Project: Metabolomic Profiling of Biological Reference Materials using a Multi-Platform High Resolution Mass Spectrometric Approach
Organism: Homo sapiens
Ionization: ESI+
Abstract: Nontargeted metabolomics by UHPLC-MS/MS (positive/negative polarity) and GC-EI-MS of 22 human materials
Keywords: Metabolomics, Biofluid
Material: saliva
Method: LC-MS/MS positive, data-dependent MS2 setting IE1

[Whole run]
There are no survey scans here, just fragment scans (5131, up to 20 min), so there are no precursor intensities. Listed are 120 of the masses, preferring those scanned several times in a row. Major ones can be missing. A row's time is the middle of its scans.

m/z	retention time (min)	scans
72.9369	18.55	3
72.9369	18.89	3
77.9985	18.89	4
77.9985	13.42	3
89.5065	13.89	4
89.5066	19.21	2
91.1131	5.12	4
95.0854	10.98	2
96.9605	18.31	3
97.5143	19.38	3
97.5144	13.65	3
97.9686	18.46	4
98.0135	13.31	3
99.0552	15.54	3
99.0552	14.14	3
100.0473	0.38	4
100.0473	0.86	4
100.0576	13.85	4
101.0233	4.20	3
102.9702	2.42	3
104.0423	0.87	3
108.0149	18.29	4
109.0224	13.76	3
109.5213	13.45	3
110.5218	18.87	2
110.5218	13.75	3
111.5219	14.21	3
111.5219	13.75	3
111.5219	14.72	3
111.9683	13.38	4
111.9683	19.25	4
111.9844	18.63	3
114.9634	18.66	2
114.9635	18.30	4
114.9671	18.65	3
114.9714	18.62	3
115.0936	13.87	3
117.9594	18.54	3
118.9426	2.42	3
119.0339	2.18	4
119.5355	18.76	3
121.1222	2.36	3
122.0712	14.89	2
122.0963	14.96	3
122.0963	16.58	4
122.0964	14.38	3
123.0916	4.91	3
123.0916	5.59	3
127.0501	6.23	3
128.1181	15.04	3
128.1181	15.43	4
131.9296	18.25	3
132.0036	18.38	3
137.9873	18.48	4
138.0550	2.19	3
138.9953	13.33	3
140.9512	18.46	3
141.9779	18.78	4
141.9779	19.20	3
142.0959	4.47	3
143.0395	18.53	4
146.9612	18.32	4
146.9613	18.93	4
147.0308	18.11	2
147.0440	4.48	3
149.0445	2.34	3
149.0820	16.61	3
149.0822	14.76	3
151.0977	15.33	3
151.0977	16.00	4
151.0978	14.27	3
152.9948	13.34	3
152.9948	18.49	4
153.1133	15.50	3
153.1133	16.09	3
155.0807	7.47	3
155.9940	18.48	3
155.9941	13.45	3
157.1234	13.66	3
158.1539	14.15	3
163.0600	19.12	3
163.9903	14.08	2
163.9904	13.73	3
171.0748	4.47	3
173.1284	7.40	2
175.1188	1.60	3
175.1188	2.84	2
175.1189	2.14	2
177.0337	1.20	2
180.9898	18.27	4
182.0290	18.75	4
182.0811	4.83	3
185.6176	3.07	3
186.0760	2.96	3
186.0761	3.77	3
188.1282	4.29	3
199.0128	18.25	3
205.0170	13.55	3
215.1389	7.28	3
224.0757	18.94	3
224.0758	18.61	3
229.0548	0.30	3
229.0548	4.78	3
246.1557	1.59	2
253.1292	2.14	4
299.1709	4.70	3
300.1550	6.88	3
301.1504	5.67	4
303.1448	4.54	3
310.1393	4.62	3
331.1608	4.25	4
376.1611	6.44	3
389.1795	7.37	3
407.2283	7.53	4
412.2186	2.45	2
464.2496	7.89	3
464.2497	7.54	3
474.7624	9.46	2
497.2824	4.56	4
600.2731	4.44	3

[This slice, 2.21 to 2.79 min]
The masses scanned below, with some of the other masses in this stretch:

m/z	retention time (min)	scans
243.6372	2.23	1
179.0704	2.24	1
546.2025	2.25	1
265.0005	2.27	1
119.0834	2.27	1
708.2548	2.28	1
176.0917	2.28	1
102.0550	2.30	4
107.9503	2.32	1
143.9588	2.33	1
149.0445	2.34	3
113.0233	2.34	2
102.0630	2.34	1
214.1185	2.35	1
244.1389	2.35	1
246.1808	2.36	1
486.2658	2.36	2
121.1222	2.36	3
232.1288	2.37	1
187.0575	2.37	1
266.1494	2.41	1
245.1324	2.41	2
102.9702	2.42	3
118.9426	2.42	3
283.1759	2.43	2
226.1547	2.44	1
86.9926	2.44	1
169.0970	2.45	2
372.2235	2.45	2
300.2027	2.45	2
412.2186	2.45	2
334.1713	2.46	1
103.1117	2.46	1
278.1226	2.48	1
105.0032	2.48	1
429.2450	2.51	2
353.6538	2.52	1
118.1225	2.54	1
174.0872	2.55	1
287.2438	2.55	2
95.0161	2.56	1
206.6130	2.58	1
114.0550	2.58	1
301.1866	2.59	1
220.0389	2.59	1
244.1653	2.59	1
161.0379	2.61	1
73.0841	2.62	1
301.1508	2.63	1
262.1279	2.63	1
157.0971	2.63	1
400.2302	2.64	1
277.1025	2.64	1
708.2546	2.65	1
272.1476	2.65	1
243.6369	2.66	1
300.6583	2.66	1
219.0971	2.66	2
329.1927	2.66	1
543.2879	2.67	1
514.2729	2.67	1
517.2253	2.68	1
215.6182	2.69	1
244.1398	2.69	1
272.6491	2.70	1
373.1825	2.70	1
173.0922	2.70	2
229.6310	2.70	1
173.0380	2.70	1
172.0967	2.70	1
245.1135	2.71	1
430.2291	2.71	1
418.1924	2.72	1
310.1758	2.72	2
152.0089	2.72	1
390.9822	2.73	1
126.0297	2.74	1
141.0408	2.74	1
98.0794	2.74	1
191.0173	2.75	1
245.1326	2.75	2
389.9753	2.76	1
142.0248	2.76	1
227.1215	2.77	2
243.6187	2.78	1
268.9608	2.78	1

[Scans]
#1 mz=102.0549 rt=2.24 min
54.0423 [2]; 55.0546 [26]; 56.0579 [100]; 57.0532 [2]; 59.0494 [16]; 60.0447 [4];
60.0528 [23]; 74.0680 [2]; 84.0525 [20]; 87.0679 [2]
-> Ion formula C4H8NO2+; adduct and structure open. Much of the strong signal is not assigned to this ion.

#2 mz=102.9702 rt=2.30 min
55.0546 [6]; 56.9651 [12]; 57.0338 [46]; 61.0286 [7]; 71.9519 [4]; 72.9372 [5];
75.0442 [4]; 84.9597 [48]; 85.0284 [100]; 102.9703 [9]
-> Reads as inorganic or metal-containing ion. Estimated probability 0.80.

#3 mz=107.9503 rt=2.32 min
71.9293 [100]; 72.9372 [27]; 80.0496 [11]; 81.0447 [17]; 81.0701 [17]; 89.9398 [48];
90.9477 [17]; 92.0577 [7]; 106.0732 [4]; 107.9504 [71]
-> Reads as inorganic or metal-containing ion. Estimated probability 0.80.

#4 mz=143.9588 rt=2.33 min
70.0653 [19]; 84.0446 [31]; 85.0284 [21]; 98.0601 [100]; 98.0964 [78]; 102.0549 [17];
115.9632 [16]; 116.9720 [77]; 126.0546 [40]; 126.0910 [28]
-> Reads as inorganic or metal-containing ion. A better scan would help confirm this. Estimated probability 0.78.

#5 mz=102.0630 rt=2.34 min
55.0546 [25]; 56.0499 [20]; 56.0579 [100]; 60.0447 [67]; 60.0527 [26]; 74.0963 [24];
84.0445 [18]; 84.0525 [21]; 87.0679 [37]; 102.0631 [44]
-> Ion formula C5H9O2+; adduct and structure open. What was isolated is the M+1 isotope of that ion.

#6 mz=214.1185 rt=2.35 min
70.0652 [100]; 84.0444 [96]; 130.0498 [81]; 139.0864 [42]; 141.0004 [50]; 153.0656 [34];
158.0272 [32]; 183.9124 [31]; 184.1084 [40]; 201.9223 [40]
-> Best ion formula, uncertain: C9H16N3O3+. Estimated probability 0.78.
Fragment ions: 70.0652: C4H8N+ | 84.0444: C4H6NO+ | 130.0498: C5H8NO3+ | 139.0864: C7H11N2O+ | 153.0656: C7H9N2O2+ | 184.1084: C8H14N3O2+

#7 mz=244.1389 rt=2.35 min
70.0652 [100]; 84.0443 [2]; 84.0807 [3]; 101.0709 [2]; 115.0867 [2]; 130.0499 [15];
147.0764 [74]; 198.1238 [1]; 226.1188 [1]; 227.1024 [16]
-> Low-mass fragments fit 147.0764 C5H11N2O3+. No confident formula. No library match.

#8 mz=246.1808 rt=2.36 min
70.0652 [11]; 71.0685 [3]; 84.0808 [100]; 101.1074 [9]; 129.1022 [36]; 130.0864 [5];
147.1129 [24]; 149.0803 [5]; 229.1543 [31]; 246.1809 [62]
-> C11H24N3O3+; most likely C11H23N3O3 as [M+H]+. No structure assigned. Estimated probability 0.96. Likely class: Carboxylic acids and derivatives.
Fragment ions: 70.0652: C4H8N+ | 84.0808: C5H10N+ | 101.1074: C5H13N2+ | 129.1022: C6H13N2O+ | 130.0864: C6H12NO2+ | 147.1129: C6H15N2O2+ | 229.1543: C11H21N2O3+ | 246.1809: C11H24N3O3+ precursor

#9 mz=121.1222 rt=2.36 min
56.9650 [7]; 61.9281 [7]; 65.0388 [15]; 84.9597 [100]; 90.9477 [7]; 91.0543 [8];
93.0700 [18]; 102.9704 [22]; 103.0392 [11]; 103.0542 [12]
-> Ion formula C6H17O2+; adduct and structure open. Another ion of the same compound would help confirm this. Much of the strong signal is not assigned to this ion.

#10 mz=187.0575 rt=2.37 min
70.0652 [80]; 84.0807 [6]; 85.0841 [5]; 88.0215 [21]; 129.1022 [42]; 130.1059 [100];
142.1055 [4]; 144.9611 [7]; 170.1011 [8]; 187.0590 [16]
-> No confident formula. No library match.

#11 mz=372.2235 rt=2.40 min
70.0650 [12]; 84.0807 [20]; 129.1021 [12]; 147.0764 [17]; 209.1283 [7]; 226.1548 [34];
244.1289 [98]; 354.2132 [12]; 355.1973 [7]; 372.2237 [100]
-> [M+H]+ of C16H29N5O5; a weak lead is Lys-Pro-Gln, NCCCCC(N)C(=O)N1CCCC1C(=O)NC(CCC(N)=O)C(=O)O or something close to it. Estimated probability 0.54. Likely class: Polypeptides.
Fragment ions: 70.0650: C4H8N+ | 84.0807: C5H10N+ | 129.1021: C6H13N2O+ | 147.0764: C5H11N2O3+ | 209.1283: C11H17N2O2+ | 226.1548: C11H20N3O2+ | 244.1289: C10H18N3O4+ | 354.2132: C16H28N5O4+ | 355.1973: C16H27N4O5+ | 372.2237: C16H30N5O5+ precursor

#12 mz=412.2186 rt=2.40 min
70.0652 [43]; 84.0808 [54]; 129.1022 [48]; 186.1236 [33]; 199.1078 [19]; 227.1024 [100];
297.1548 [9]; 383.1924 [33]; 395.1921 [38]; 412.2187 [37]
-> C18H30N5O6+; most likely C18H29N5O6 as [M+H]+. No structure assigned. Estimated probability 0.99. Likely class: Carboxylic acids and derivatives.
Ranked candidates for C18H29N5O6 [M+H]+: NCCCCC1NC(=O)CNC(=O)C(CCC(=O)O)NC(=O)C2CCCN2C1=O (in silico): 0.17 | something else: 0.83
Fragment ions: 70.0652: C4H8N+ | 84.0808: C5H10N+ | 129.1022: C6H13N2O+ | 186.1236: C8H16N3O2+ | 199.1078: C9H15N2O3+ | 227.1024: C10H15N2O4+ | 297.1548: C13H21N4O4+ | 383.1924: C17H27N4O6+ | 395.1921: C18H27N4O6+ | 412.2187: C18H30N5O6+ precursor

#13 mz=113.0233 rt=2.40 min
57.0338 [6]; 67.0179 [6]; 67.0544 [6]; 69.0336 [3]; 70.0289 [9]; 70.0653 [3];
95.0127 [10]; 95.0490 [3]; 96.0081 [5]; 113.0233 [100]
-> Precursor loses H2O to 95.0127, CO2 to 69.0336, CH2O2 to 67.0179. Low-mass fragments fit 95.0127 C5H3O2+, 69.0336 C4H5O+, 67.0179 C4H3O+, 57.0338 C3H5O+. No confident formula. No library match.

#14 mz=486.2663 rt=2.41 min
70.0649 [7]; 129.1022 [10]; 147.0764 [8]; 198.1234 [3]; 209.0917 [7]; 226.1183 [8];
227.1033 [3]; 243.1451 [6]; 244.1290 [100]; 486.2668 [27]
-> Ion formula C20H36N7O7+; adduct and structure open. Estimated probability 1.00. Likely class: Polypeptides.
Fragment ions: 70.0649: C4H8N+ | 129.1022: C6H13N2O+ | 147.0764: C5H11N2O3+ | 209.0917: C10H13N2O3+ | 226.1183: C10H16N3O3+ | 243.1451: C10H19N4O3+ | 244.1290: C10H18N3O4+ | 486.2668: C20H36N7O7+ precursor

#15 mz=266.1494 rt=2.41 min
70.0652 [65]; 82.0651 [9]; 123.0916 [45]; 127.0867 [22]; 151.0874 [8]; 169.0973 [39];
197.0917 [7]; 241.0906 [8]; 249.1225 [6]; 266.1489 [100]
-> Best ion formula, uncertain: C13H20N3O3+. Estimated probability 0.83. Likely class: Carboxylic acids and derivatives.
Fragment ions: 70.0652: C4H8N+ | 82.0651: C5H8N+ | 123.0916: C7H11N2+ | 127.0867: C6H11N2O+ | 151.0874: C8H11N2O+ | 169.0973: C8H13N2O2+ | 197.0917: C9H13N2O3+ | 249.1225: C13H17N2O3+ | 266.1489: C13H20N3O3+ precursor

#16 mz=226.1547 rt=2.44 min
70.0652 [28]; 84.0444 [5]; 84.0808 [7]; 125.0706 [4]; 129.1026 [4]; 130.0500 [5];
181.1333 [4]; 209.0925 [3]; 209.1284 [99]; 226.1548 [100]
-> Ion formula C11H20N3O2+; adduct and structure open. Estimated probability 0.99. Likely class: Carboxylic acids and derivatives.
Fragment ions: 70.0652: C4H8N+ | 84.0444: C4H6NO+ | 84.0808: C5H10N+ | 125.0706: C6H9N2O+ | 129.1026: C6H13N2O+ | 209.1284: C11H17N2O2+ | 226.1548: C11H20N3O2+ precursor

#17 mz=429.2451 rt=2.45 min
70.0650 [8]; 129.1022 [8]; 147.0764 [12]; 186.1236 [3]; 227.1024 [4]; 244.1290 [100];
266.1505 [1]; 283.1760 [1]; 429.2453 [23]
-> Elutes with scan 12, and together they fit one molecule, C18H29N5O6, as [M+H]+ there and [M+NH4]+ here. The ion is then C18H33N6O6+.
Ranked candidates for C18H32N6O6 [M+H]+: NCCCCC(NC(=O)CN)C(=O)N1CCCC1C(=O)NC(CCC(N)=O)C(=O)O (in silico): 0.20 | something else: 0.80
Fragment ions: 70.0650: C4H8N+ | 129.1022: C6H13N2O+ | 147.0764: C5H11N2O3+ | 244.1290: C10H18N3O4+ | 429.2453: C18H33N6O6+ precursor

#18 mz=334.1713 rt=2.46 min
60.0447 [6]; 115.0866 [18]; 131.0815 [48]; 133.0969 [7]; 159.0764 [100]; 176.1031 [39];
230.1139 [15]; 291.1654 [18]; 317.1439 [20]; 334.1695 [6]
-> Best ion formula, uncertain: C12H24N5O6+. Estimated probability 0.74.
Fragment ions: 60.0447: C2H6NO+ | 115.0866: C5H11N2O+ | 131.0815: C5H11N2O2+ | 133.0969: C5H13N2O2+ | 159.0764: C6H11N2O3+ | 176.1031: C6H14N3O3+ | 230.1139: C9H16N3O4+ | 291.1654: C11H23N4O5+ | 334.1695: C12H24N5O6+ precursor

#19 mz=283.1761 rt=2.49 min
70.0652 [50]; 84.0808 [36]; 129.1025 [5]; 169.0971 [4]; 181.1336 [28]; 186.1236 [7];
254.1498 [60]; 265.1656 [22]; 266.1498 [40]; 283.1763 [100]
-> Ion formula C13H23N4O3+; adduct and structure open. Estimated probability 0.99. Likely class: Carboxylic acids and derivatives.
Ranked candidates for C13H22N4O3 [M+H]+: NCCCCC1NC(=O)C2CCCN2C(=O)CNC1=O (in silico): 0.08 | NCCCCC1NC(=O)CNC(=O)C2CCCN2C1=O (in silico): 0.03 | something else: 0.89
Fragment ions: 70.0652: C4H8N+ | 84.0808: C5H10N+ | 129.1025: C6H13N2O+ | 169.0971: C8H13N2O2+ | 181.1336: C10H17N2O+ | 186.1236: C8H16N3O2+ | 254.1498: C12H20N3O3+ | 265.1656: C13H21N4O2+ | 266.1498: C13H20N3O3+ | 283.1763: C13H23N4O3+ precursor

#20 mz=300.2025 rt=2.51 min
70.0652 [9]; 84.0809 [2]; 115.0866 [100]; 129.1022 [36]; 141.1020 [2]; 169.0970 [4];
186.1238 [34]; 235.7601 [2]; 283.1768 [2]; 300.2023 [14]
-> C13H26N5O3+; most likely C13H25N5O3 as [M+H]+. No structure assigned. Estimated probability 0.98.
Ranked candidates for C13H25N5O3 [M+H]+: NCCCCC(NC(=O)CN)C(=O)N1CCCC1C(N)=O (in silico): 0.20 | something else: 0.80
Fragment ions: 70.0652: C4H8N+ | 115.0866: C5H11N2O+ | 129.1022: C6H13N2O+ | 169.0970: C8H13N2O2+ | 186.1238: C8H16N3O2+ | 300.2023: C13H26N5O3+ precursor

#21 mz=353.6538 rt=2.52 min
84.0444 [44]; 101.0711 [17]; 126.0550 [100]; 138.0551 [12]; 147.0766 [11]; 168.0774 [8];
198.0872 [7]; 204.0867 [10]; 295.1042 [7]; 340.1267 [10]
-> Low-mass fragments fit 147.0766 C5H11N2O3+, 138.0551 C7H8NO2+, 126.0550 C6H8NO2+, 101.0711 C4H9N2O+, 84.0444 C4H6NO+. Possible markers: 84.0444 (glutamate or glutamine fragment). No confident formula. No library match.

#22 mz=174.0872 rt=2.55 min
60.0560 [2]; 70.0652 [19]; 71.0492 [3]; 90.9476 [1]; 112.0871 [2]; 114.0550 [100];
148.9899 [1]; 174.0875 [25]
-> Ion formula C6H12N3O3+; adduct and structure open. Estimated probability 0.99.
Ranked candidates for C6H11N3O3 [M+H]+: 2-oxoarginine, N=C(N)NCCCC(=O)C(=O)O: 0.41 | something else: 0.59
Fragment ions: 70.0652: C4H8N+ | 114.0550: C5H8NO2+ | 174.0875: C6H12N3O3+ precursor

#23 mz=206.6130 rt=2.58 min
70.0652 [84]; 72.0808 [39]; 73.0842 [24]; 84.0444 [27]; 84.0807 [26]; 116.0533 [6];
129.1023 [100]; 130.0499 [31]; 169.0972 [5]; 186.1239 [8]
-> No confident formula. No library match.

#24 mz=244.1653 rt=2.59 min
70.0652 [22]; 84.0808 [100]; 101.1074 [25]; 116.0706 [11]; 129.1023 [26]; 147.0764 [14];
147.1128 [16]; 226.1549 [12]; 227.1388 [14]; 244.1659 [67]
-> C11H21N3O3, [M+H]+: Lysylproline or an isomer (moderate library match). NCCCCC(N)C(=O)N1CCCC1C(=O)O. Belongs to Organic acids and derivatives / Carboxylic acids and derivatives.
Fragment ions: 70.0652: C4H8N+ | 84.0808: C5H10N+ | 101.1074: C5H13N2+ | 116.0706: C5H10NO2+ | 129.1023: C6H13N2O+ | 147.1128: C6H15N2O2+ | 226.1549: C11H20N3O2+ | 227.1388: C11H19N2O3+ | 244.1659: C11H22N3O3+ precursor

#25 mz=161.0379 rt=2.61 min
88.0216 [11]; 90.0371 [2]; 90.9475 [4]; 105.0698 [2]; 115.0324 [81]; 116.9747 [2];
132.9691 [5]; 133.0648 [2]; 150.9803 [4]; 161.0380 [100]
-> Best ion formula, uncertain: C5H9N2O2S+. Another ion of the same compound would help confirm this. Estimated probability 0.66.
Fragment ions: 88.0216: C3H6NS+ | 115.0324: C4H7N2S+ | 161.0380: C5H9N2O2S+ precursor

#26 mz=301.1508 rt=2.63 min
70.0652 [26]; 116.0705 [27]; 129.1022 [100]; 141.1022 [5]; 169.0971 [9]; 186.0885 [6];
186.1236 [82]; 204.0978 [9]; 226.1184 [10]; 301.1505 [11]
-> C12H21N4O5+; most likely C12H20N4O5 as [M+H]+. No structure assigned. Estimated probability 0.99.
Ranked candidates for C12H20N4O5 [M+H]+: Pro-Gln-Gly, NC(=O)CCC(NC(=O)C1CCCN1)C(=O)NCC(=O)O: 0.28 | something else: 0.72
Fragment ions: 70.0652: C4H8N+ | 116.0705: C5H10NO2+ | 129.1022: C6H13N2O+ | 141.1022: C7H13N2O+ | 169.0971: C8H13N2O2+ | 186.1236: C8H16N3O2+ | 204.0978: C7H14N3O4+ | 226.1184: C10H16N3O3+ | 301.1505: C12H21N4O5+ precursor

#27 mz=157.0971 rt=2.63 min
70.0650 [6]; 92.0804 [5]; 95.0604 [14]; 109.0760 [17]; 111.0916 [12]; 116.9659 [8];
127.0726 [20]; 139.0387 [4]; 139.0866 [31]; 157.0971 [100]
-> C7H13N2O2+; most likely C7H12N2O2 as [M+H]+. No structure assigned. A better scan would help confirm this. Estimated probability 0.90.
Fragment ions: 70.0650: C4H8N+ | 95.0604: C5H7N2+ | 109.0760: C6H9N2+ | 111.0916: C6H11N2+ | 139.0866: C7H11N2O+ | 157.0971: C7H13N2O2+ precursor

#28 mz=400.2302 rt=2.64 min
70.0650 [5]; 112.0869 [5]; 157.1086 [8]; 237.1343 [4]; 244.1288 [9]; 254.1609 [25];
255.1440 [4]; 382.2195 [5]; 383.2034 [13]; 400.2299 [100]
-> C16H30N7O5+; most likely C16H29N7O5 as [M+H]+. No structure assigned. Estimated probability 0.99. Likely class: Polypeptides.
Ranked candidates for C16H29N7O5 [M+H]+: Arg-Pro-Gln, NC(=O)CCC(NC(=O)C1CCCN1C(=O)C(N)CCCN=C(N)N)C(=O)O: 0.49 | something else: 0.51
Fragment ions: 70.0650: C4H8N+ | 112.0869: C5H10N3+ | 157.1086: C6H13N4O+ | 237.1343: C11H17N4O2+ | 244.1288: C10H18N3O4+ | 254.1609: C11H20N5O2+ | 255.1440: C9H17N7O2+• | 382.2195: C16H28N7O4+ | 383.2034: C16H27N6O5+ | 400.2299: C16H30N7O5+ precursor

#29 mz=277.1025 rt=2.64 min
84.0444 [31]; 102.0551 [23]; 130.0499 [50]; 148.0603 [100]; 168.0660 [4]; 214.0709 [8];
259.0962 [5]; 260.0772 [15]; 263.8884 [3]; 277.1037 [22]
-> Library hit: .gamma.-Glutamyl-L-glutamic Acid; C10H16N2O7; [M+H]+; NC(CCC(=O)NC(CCC(=O)O)C(=O)O)C(=O)O. Stereochemistry is not determined. (Carboxylic acids and derivatives).
Fragment ions: 84.0444: C4H6NO+ | 102.0551: C4H8NO2+ from *CCC(N)C(=O)O | 130.0499: C5H8NO3+ from *C(=O)CCC(N)C(=O)O | 148.0603: C5H10NO4+ from *NC(CCC(=O)O)C(=O)O | 168.0660: C8H10NO3+ | 214.0709: C9H12NO5+ | 260.0772: C10H14NO7+ | 277.1037: C10H17N2O7+ precursor

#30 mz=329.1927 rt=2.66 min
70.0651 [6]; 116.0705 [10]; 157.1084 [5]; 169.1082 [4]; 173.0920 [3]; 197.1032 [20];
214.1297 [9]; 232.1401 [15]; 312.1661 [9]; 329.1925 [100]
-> C13H25N6O4+; most likely C13H24N6O4 as [M+H]+. No structure assigned. Estimated probability 1.00. Likely class: Polypeptides.
Ranked candidates for C13H24N6O4 [M+H]+: Arg-Gly-Pro, NC(N)=NCCCC(N)C(=O)NCC(=O)N1CCCC1C(=O)O: 0.49 | something else: 0.51
Fragment ions: 70.0651: C4H8N+ | 116.0705: C5H10NO2+ | 157.1084: C6H13N4O+ | 169.1082: C7H13N4O+ | 173.0920: C7H13N2O3+ | 197.1032: C8H13N4O2+ | 214.1297: C8H16N5O2+ | 232.1401: C8H18N5O3+ | 312.1661: C13H22N5O4+ | 329.1925: C13H25N6O4+ precursor

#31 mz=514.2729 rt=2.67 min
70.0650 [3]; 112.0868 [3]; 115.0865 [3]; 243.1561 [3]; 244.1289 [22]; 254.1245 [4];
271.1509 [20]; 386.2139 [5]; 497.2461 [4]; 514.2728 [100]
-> Best ion formula, uncertain: C20H36N9O7+. Another ion of the same compound would help confirm this. Estimated probability 0.60.
Fragment ions: 70.0650: C4H8N+ | 112.0868: C5H10N3+ | 115.0865: C5H11N2O+ | 243.1561: C9H19N6O2+ | 244.1289: C10H18N3O4+ | 254.1245: C10H16N5O3+ | 271.1509: C10H19N6O3+ | 386.2139: C15H28N7O5+ | 497.2461: C20H33N8O7+ | 514.2728: C20H36N9O7+ precursor

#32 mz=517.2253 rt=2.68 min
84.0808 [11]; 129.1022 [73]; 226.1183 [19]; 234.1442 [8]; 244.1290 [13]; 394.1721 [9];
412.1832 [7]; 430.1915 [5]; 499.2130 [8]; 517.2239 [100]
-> Low-mass fragments fit 129.1022 C6H13N2O+, 84.0808 C5H10N+. No confident formula. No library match.

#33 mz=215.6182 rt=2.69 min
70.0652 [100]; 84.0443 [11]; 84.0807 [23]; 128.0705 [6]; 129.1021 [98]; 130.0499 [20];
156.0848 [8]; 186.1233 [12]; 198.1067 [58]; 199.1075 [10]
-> No confident formula. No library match.

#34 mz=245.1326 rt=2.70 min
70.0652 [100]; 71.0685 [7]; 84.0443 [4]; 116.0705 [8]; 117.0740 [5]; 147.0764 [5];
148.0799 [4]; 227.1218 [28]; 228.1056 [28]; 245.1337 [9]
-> Precursor loses NH3 to 228.1056, H2O to 227.1218. Low-mass fragments fit 116.0705 C5H10NO2+, 70.0652 C4H8N+. Possible markers: 70.0652 (proline immonium). No confident formula. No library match. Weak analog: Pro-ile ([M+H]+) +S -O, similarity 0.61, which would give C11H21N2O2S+.

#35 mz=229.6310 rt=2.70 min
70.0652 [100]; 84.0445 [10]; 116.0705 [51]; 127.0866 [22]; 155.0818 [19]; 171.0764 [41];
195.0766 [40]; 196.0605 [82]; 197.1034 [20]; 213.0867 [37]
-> No confident formula. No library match.

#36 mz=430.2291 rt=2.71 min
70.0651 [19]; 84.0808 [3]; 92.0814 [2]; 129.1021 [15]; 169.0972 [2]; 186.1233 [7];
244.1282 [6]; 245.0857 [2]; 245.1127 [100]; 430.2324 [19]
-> C18H32N5O7+; most likely C18H31N5O7 as [M+H]+. No structure assigned. Estimated probability 1.00. Likely class: Polypeptides.
Ranked candidates for C18H31N5O7 [M+H]+: NCCCCC(NC(=O)CN)C(=O)N1CCCC1C(=O)NC(CCC(=O)O)C(=O)O (in silico): 0.19 | something else: 0.81
Fragment ions: 70.0651: C4H8N+ | 129.1021: C6H13N2O+ | 186.1233: C8H16N3O2+ | 244.1282: C10H18N3O4+ | 245.1127: C10H17N2O5+ | 430.2324: C18H32N5O7+ precursor

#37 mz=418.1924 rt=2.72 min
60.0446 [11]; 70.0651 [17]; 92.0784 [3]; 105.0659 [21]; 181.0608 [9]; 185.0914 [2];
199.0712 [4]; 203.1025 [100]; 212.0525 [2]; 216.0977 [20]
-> C16H28N5O8+; most likely C16H27N5O8 as [M+H]+. No structure assigned. Estimated probability 1.00. Likely class: Polypeptides.
Ranked candidates for C16H27N5O8 [M+H]+: NC(=O)CCC(NC(=O)C(N)CO)C(=O)N1CCCC1C(=O)NC(CO)C(=O)O (in silico): 0.19 | something else: 0.81
Fragment ions: 60.0446: C2H6NO+ | 70.0651: C4H8N+ | 105.0659: C3H9N2O2+ | 181.0608: C8H9N2O3+ | 199.0712: C8H11N2O4+ | 203.1025: C8H15N2O4+ | 216.0977: C8H14N3O4+

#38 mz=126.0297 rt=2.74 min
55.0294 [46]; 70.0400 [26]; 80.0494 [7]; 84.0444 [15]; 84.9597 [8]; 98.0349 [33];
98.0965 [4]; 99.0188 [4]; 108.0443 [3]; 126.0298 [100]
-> C4H4N3O2+; most likely C4H3N3O2 as [M+H]+. No structure assigned. Estimated probability 0.96.
Ranked candidates for C4H3N3O2 [M+H]+: 5-iminopyrimidine-2,4-dione, N=C1C=NC(=O)NC1=O: 0.11 | NC1=NC(=O)C(=O)N=C1 (in silico): 0.04 | O=c1[nH]c2conc2[nH]1 (in silico): 0.03 | 4,6-dihydroimidazo[4,5-d][1,3]oxazol-5-one, O=c1[nH]c2ncoc2[nH]1: 0.03 | something else: 0.79
Fragment ions: 55.0294: C2H3N2+ | 98.0349: C3H4N3O+ | 99.0188: C3H3N2O2+ | 126.0298: C4H4N3O2+ precursor

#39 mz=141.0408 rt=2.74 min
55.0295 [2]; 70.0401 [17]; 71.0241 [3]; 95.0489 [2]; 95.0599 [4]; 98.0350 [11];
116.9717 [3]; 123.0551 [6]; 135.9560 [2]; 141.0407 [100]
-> Ion formula C4H5N4O2+; adduct and structure open. May be an in-source fragment. Estimated probability 0.97.
Fragment ions: 55.0295: C2H3N2+ | 71.0241: C2H3N2O+ | 98.0350: C3H4N3O+ | 141.0407: C4H5N4O2+ precursor

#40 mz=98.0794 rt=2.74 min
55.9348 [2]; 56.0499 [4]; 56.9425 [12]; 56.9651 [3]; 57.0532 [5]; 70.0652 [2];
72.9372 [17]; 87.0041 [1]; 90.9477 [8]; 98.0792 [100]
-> Best ion formula, uncertain: C5H9N2+. What was isolated is the M+1 isotope of that ion.

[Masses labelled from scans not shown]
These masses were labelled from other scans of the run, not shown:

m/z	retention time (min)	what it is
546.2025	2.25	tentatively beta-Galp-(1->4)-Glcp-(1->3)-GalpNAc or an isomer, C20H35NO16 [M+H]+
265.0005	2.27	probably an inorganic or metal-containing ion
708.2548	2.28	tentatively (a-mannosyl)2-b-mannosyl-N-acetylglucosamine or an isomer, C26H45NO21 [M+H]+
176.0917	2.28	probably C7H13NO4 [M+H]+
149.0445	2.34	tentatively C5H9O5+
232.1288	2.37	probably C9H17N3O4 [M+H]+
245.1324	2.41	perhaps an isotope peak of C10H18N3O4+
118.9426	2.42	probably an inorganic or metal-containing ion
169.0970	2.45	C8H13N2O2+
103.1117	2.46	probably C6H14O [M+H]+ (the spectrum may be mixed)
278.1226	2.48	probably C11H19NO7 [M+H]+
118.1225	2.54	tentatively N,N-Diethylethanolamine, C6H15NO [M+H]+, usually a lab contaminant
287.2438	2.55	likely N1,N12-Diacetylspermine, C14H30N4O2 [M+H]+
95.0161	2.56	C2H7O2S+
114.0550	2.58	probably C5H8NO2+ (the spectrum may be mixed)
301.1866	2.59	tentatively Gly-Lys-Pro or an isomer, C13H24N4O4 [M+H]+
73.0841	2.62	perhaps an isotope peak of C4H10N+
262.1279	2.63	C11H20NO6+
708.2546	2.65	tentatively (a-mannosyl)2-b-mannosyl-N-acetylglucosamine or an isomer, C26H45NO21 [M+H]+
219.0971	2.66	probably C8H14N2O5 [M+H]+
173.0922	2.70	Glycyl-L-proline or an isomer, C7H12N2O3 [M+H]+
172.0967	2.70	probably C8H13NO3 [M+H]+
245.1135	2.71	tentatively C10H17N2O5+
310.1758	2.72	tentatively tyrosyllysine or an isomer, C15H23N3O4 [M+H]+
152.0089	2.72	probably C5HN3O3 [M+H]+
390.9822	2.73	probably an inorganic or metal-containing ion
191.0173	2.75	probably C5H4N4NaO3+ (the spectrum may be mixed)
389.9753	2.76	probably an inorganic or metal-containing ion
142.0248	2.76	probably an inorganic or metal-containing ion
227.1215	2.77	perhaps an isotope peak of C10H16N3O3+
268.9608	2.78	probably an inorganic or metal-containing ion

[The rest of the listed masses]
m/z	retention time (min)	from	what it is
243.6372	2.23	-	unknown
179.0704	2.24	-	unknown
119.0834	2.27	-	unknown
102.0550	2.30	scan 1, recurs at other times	probably C4H8NO2+ (the spectrum may be mixed) (perhaps background, or a peak's tail)
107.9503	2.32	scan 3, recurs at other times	probably an inorganic or metal-containing ion (perhaps background, or a peak's tail)
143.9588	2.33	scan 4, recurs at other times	probably an inorganic or metal-containing ion (perhaps background, or a peak's tail)
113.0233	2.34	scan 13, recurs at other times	unknown (perhaps background, or a peak's tail)
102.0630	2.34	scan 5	perhaps an isotope peak of C5H9O2+
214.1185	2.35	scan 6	tentatively C9H16N3O3+
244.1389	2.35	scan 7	unknown
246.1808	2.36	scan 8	probably C11H23N3O3 [M+H]+
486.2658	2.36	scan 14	C20H36N7O7+
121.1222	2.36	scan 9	probably C6H17O2+ (the spectrum may be mixed)
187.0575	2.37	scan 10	unknown
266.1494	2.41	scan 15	tentatively C13H20N3O3+
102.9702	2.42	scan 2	probably an inorganic or metal-containing ion
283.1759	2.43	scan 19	C13H23N4O3+
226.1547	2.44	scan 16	C11H20N3O2+
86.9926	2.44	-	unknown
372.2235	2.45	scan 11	tentatively Lys-Pro-Gln or an isomer, C16H29N5O5 [M+H]+
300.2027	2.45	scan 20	probably C13H25N5O3 [M+H]+
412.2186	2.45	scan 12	probably C18H29N5O6 [M+H]+
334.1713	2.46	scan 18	tentatively C12H24N5O6+
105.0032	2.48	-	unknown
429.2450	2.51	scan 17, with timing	probably [M+NH4]+ of the molecule that gives 412.2186 (C18H29N5O6)
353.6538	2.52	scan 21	unknown
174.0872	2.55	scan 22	C6H12N3O3+
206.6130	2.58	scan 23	unknown
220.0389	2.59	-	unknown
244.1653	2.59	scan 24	tentatively Lysylproline or an isomer, C11H21N3O3 [M+H]+
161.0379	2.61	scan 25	tentatively C5H9N2O2S+
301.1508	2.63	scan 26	probably C12H20N4O5 [M+H]+
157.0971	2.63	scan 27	probably C7H12N2O2 [M+H]+
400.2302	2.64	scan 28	probably C16H29N7O5 [M+H]+
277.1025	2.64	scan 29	putatively .gamma.-Glutamyl-L-glutamic Acid, C10H16N2O7 [M+H]+
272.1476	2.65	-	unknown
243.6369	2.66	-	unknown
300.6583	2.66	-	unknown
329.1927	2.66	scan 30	probably C13H24N6O4 [M+H]+
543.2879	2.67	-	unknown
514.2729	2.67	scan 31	tentatively C20H36N9O7+
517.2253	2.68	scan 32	unknown
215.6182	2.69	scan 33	unknown
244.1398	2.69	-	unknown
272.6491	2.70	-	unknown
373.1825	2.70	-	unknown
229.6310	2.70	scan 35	unknown
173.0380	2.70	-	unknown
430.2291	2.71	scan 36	probably C18H31N5O7 [M+H]+
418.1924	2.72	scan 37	probably C16H27N5O8 [M+H]+
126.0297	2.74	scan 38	probably C4H3N3O2 [M+H]+
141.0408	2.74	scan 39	probably C4H5N4O2+
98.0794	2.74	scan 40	perhaps an isotope peak of C5H9N2+
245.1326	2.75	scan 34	unknown
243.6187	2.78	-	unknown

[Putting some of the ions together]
- At 2.45 min, 2 masses probably come from one molecule, C18H29N5O6: 412.2186 [M+H]+ and 429.2450 [M+NH4]+.